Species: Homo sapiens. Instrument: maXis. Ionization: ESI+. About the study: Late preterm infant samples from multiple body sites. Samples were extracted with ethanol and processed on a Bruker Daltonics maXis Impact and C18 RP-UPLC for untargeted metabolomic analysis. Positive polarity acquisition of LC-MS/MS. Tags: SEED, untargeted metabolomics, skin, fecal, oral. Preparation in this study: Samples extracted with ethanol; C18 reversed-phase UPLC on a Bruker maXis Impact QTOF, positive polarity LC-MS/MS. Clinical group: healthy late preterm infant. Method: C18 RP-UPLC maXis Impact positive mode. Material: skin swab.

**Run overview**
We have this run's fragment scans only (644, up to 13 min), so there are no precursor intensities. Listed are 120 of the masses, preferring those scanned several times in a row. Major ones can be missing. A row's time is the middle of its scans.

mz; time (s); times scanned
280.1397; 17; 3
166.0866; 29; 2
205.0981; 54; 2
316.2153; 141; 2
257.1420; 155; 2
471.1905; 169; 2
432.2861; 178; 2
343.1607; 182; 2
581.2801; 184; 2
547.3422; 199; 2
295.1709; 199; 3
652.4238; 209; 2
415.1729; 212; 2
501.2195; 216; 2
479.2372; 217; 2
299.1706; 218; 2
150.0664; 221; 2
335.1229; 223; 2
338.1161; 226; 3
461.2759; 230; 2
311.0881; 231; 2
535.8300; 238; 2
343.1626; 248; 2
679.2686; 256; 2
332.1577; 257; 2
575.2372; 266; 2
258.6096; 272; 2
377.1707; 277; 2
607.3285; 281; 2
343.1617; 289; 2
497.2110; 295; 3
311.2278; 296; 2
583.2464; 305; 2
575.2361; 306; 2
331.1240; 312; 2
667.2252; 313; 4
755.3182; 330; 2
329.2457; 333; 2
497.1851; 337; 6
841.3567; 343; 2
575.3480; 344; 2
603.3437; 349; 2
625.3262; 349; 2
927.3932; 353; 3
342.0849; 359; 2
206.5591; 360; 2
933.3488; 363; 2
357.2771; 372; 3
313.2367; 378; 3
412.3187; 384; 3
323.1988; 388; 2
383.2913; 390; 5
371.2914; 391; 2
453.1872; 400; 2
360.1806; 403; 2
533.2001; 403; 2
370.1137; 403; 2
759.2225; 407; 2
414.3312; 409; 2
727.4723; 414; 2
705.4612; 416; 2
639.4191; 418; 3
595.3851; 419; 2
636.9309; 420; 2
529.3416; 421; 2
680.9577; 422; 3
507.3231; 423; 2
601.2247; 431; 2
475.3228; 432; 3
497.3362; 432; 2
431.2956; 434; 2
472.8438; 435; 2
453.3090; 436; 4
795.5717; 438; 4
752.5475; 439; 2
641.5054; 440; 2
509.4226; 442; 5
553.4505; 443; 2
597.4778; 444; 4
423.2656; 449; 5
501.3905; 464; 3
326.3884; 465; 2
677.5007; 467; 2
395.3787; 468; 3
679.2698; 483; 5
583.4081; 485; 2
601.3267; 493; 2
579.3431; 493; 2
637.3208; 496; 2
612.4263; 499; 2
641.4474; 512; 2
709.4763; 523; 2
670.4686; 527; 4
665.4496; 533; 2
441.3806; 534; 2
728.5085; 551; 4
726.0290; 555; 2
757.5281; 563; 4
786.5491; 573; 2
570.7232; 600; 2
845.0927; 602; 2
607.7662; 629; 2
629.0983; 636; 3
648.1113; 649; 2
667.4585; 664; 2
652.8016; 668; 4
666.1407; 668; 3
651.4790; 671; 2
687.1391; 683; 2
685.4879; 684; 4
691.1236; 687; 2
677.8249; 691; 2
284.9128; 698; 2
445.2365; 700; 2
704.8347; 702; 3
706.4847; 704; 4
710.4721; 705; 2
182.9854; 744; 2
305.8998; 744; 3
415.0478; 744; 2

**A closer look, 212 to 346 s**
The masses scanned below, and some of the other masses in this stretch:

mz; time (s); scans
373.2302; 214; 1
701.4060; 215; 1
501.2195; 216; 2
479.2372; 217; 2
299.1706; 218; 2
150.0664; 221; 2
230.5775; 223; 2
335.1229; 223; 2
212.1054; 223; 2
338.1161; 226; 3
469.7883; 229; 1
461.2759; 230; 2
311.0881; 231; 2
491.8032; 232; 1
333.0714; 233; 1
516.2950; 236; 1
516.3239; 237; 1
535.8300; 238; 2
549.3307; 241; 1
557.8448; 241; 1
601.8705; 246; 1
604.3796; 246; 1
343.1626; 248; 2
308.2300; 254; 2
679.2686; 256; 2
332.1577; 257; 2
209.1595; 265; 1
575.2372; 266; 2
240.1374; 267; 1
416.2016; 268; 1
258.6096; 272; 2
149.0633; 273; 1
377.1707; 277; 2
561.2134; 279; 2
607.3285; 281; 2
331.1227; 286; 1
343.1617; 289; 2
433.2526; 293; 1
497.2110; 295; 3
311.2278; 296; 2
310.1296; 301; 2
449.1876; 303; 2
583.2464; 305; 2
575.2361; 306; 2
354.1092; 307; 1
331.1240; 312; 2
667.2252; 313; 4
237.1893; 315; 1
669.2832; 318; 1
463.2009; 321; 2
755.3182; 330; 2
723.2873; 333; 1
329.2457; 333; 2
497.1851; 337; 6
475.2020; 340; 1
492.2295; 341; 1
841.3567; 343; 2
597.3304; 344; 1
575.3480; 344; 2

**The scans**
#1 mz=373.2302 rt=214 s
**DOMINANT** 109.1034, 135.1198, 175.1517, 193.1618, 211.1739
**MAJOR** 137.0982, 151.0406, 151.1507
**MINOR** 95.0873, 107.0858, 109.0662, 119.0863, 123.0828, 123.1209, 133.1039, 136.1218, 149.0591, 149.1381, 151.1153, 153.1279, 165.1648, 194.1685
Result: Neutral losses: C6H10O5 to 211.1739. Small ions: 165.1648 C12H21+, 149.1381 C5H17N4O+, 95.0873 C7H11+.

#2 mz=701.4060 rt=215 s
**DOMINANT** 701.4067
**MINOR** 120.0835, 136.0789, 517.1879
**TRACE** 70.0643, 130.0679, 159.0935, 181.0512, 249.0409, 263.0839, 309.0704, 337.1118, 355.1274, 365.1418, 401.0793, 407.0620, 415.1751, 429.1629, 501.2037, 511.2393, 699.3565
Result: Small ions: 70.0643 C4H8N+. Possible markers: 70.0643 (proline immonium). Tentative formulas, best first: C45H51F2N4O+, score 0.48; C42H52F3N4O2+, score 0.39.

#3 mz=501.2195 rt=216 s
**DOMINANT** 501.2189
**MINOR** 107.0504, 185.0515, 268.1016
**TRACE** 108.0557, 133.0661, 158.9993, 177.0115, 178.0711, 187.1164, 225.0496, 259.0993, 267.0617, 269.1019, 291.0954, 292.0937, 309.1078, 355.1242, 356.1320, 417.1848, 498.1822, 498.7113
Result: Likely calcium adduct ion: CaC18H39NO12+. (p = 0.57)

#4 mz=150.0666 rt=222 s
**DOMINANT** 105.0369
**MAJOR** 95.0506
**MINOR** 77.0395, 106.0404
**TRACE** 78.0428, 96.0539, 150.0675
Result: Ion C7H8N3O+, likely [M+H]+ of C7H7N3O; structure open. Much of the strong signal is not assigned to this ion.

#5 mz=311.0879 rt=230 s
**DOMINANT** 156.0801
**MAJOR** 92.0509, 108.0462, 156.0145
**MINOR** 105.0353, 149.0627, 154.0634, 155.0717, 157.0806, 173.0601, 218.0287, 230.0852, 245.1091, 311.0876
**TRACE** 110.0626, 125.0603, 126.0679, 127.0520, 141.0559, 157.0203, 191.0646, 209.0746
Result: Tentative formulas, best first: C14H19N2O2S2+, score 0.27.

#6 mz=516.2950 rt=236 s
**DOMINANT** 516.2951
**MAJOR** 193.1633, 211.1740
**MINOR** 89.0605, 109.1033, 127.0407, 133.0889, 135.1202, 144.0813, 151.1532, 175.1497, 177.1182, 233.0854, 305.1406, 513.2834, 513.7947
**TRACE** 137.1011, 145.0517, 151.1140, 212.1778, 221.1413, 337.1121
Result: Best ion formula, uncertain: C26H46NO7S+. This scan alone may not settle the call.

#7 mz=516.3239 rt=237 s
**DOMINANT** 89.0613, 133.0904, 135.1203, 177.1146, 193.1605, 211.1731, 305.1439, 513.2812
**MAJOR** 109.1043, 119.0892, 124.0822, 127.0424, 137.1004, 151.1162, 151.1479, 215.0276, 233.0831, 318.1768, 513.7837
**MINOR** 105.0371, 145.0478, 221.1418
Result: Best ion formula, uncertain: C26H46NO9+. This scan alone may not settle the call. (p = 0.67).
Peaks:
89.0613: C4H9O2+
145.0478: C6H9O4+
151.1479: C11H19+
193.1605: C13H21O+

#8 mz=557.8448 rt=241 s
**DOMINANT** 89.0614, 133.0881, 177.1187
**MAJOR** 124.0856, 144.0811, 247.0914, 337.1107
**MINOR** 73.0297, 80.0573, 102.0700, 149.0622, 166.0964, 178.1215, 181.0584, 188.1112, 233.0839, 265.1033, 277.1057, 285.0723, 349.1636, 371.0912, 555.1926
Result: Small ions: 89.0614 C4H9O2+, 73.0297 C3H5O2+. Possible markers: 89.0614 (polyethylene glycol unit).

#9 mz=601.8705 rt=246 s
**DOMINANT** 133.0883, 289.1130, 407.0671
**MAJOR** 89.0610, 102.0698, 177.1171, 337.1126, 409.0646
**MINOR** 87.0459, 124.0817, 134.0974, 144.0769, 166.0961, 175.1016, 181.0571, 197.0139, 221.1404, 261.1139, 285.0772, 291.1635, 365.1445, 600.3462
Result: Small ions: 89.0610 C4H9O2+, 87.0459 C4H7O2+. Possible markers: 89.0610 (polyethylene glycol unit).

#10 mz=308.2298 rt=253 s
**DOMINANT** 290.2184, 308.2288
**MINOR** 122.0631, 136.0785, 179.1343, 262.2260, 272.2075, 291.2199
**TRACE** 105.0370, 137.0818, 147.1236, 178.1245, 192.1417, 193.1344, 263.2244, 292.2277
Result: Neutral losses: H2O to 290.2184, CH2O2 to 262.2260.

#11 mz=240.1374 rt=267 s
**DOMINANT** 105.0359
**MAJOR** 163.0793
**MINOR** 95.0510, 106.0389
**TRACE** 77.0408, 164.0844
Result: Small ions: 95.0510 C6H7O+. Tentative formulas, best first: C8H22N3O3S+, score 0.50.

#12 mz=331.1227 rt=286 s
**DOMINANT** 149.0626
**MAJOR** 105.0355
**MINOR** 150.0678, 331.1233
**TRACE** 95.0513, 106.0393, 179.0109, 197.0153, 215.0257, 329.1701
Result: Tentative formulas, best first: C16H19N4O2S+, score 0.63. The first would be C16H18N4O2S as [M+H]+.

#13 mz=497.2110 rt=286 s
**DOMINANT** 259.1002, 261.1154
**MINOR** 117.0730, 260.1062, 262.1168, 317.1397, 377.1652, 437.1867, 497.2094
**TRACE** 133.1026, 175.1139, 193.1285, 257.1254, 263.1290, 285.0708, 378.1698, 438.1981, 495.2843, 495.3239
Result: Neutral losses: C2H4O2 to 437.1867. Tentative formulas, best first: C27H33N2O5S+, score 0.11.

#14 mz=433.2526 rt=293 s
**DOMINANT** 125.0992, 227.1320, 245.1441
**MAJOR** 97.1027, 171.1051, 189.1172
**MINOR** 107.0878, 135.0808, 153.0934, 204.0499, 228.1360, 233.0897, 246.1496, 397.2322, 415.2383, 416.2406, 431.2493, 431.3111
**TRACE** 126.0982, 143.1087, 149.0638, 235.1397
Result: Neutral losses: H2O to 415.2383, 2 H2O to 397.2322. Small ions: 97.1027 C7H13+.

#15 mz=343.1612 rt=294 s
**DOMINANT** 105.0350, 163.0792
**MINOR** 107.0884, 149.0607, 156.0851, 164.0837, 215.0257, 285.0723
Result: Best ion formula, uncertain: C20H24ClN2O+. This scan alone may not settle the call. (p = 0.62).
Peaks:
105.0350: C7H5O+
215.0257: C13H8ClO+

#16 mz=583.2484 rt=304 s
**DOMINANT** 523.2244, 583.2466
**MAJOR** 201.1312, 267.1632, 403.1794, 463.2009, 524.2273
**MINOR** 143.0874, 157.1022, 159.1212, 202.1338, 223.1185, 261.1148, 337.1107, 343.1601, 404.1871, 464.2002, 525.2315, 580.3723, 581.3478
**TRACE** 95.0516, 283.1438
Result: Neutral losses: C2H4O2 to 523.2244, C6H12O6 to 403.1794.

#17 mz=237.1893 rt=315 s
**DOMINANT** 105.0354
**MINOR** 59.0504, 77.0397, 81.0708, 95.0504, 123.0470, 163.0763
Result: No annotation.

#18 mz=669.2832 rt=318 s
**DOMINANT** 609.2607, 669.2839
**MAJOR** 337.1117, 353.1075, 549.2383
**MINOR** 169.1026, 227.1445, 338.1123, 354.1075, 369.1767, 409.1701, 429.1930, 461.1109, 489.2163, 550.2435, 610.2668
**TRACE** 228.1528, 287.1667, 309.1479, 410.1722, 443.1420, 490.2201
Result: Neutral losses: C2H4O2 to 609.2607, C6H12O6 to 489.2163.

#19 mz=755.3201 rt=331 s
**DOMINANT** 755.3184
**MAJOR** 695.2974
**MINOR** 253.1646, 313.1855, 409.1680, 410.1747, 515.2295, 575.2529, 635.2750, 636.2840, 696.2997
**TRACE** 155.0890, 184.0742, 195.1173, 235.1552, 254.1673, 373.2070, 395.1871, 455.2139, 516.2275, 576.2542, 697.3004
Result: Best ion formula, uncertain: C34H52NaO17+. (p = 0.67).
Peaks:
195.1173: C15H15+
235.1552: C11H23O5+
253.1646: C11H25O6+
313.1855: C13H29O8+
373.2070: C15H33O10+
635.2750: C32H43O13+
695.2974: C34H47O15+

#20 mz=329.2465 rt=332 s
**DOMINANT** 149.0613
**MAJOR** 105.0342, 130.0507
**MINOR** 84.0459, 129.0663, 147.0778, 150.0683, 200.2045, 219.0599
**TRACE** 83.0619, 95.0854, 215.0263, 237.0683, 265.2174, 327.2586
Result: Tentatively 5-amino-2-(dodecanoylamino)-5-oxopentanoic acid, CCCCCCCCCCCC(=O)NC(CCC(N)=O)C(=O)O or a related isomer (C17H32N2O4, [M+H]+). (p = 0.52). Likely class: Carboxylic acids and derivatives.
Peaks:
84.0459: C4H6NO+
105.0342: C7H5O+
129.0663: C5H9N2O2+
130.0507: C5H8NO3+
147.0778: C5H11N2O3+
149.0613: C9H9O2+

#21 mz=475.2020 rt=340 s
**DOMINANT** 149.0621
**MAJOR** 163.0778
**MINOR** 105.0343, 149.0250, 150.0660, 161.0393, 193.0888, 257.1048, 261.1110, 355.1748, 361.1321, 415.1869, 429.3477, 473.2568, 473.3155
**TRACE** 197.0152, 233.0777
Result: Best ion formula, uncertain: C25H31O9+. This ion alone may not settle the call. Much of the strong signal is not assigned to this ion.

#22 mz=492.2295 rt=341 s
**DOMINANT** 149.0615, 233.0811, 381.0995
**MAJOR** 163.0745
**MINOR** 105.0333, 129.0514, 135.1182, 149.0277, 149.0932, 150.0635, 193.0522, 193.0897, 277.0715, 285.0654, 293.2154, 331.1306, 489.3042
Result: Best ion formula, uncertain: C25H34NO9+. This ion alone may not settle the call. Much of the strong signal is not assigned to this ion.

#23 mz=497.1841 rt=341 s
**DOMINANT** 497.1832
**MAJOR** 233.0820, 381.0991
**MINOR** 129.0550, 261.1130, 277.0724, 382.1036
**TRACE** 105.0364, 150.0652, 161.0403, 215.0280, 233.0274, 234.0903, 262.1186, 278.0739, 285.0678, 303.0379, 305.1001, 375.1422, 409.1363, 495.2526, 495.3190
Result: Ion C25H30NaO9+, likely [M+Na]+ of C25H30O9; structure open. (p = 0.85). Likely class: Benzene and substituted derivatives. This scan alone may not settle the call.
Peaks:
129.0550: C6H9O3+
233.0820: C13H13O4+
261.1130: C15H17O4+
277.0724: C14H13O6+
497.1832: C25H30NaO9+ (precursor)

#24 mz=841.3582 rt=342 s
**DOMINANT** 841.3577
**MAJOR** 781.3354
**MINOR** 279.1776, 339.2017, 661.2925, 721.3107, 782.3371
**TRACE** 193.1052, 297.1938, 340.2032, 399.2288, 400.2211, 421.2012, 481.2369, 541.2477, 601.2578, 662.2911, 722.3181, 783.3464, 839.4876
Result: Neutral losses: C2H4O2 to 781.3354, C6H12O6 to 661.2925.

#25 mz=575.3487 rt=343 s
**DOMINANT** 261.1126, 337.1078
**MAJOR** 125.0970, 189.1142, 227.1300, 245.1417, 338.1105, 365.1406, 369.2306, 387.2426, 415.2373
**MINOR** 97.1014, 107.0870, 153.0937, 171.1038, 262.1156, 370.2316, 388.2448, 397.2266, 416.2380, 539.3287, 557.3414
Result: Best ion formula, uncertain: C29H51O11+. This scan alone may not settle the call. (p = 0.70).
Peaks:
97.1014: C7H13+
107.0870: C8H11+
125.0970: C8H13O+
189.1142: C9H17O4+
227.1300: C12H19O4+
261.1126: C15H17O4+
365.1406: C15H25O10+
369.2306: C20H33O6+
415.2373: C21H35O8+

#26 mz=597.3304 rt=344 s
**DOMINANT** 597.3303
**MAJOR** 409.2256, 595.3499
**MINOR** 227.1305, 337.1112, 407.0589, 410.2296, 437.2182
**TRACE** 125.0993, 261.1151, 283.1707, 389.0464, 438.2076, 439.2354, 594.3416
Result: Best ion formula, uncertain: C29H50NaO11+.
Peaks:
261.1151: C15H17O4+
283.1707: C19H23O2+
409.2256: C22H33O7+
437.2182: C21H34NaO8+
439.2354: C23H35O8+
597.3303: C29H50NaO11+ (precursor)

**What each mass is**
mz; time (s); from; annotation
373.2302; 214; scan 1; unknown
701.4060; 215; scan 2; unknown
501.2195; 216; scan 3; probably a calcium adduct ion
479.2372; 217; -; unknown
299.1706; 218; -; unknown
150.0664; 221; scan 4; probably C7H7N3O [M+H]+ (the spectrum may be mixed)
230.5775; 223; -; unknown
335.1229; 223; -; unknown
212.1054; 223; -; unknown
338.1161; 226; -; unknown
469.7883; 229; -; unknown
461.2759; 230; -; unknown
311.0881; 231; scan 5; unknown
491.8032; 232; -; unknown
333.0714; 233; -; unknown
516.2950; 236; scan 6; tentatively C26H46NO7S+
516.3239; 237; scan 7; tentatively C26H46NO9+
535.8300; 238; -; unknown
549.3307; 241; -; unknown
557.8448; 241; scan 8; unknown
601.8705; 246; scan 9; unknown
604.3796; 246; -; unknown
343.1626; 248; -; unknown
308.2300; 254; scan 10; unknown
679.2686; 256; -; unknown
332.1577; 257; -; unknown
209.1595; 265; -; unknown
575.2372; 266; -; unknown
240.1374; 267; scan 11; unknown
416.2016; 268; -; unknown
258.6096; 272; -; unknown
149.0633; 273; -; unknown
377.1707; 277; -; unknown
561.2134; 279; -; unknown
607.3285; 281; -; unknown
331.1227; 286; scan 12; unknown
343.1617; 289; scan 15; tentatively C20H24ClN2O+
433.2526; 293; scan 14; unknown
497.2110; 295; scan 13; unknown
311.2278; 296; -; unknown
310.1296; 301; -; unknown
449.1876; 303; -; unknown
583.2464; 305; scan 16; unknown
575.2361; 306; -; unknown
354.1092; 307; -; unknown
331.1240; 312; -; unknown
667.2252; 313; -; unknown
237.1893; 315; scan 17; unknown
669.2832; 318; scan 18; unknown
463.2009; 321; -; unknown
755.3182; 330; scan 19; tentatively C34H52NaO17+
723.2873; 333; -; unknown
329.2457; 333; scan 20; tentatively 5-amino-2-(dodecanoylamino)-5-oxopentanoic acid or an isomer, C17H32N2O4 [M+H]+
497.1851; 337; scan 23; probably C25H30O9 [M+Na]+
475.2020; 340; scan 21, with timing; probably [M+H]+ of the molecule that gives 497.1851 (C25H30O9)
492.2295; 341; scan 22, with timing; probably [M+NH4]+ of the molecule that gives 497.1851 (C25H30O9)
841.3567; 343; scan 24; unknown
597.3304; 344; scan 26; tentatively C29H50NaO11+
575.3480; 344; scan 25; tentatively C29H51O11+

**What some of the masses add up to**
- At 337 s, 3 masses probably come from one molecule, C25H30O9: 497.1851 [M+Na]+, 475.2020 [M+H]+ and 492.2295 [M+NH4]+.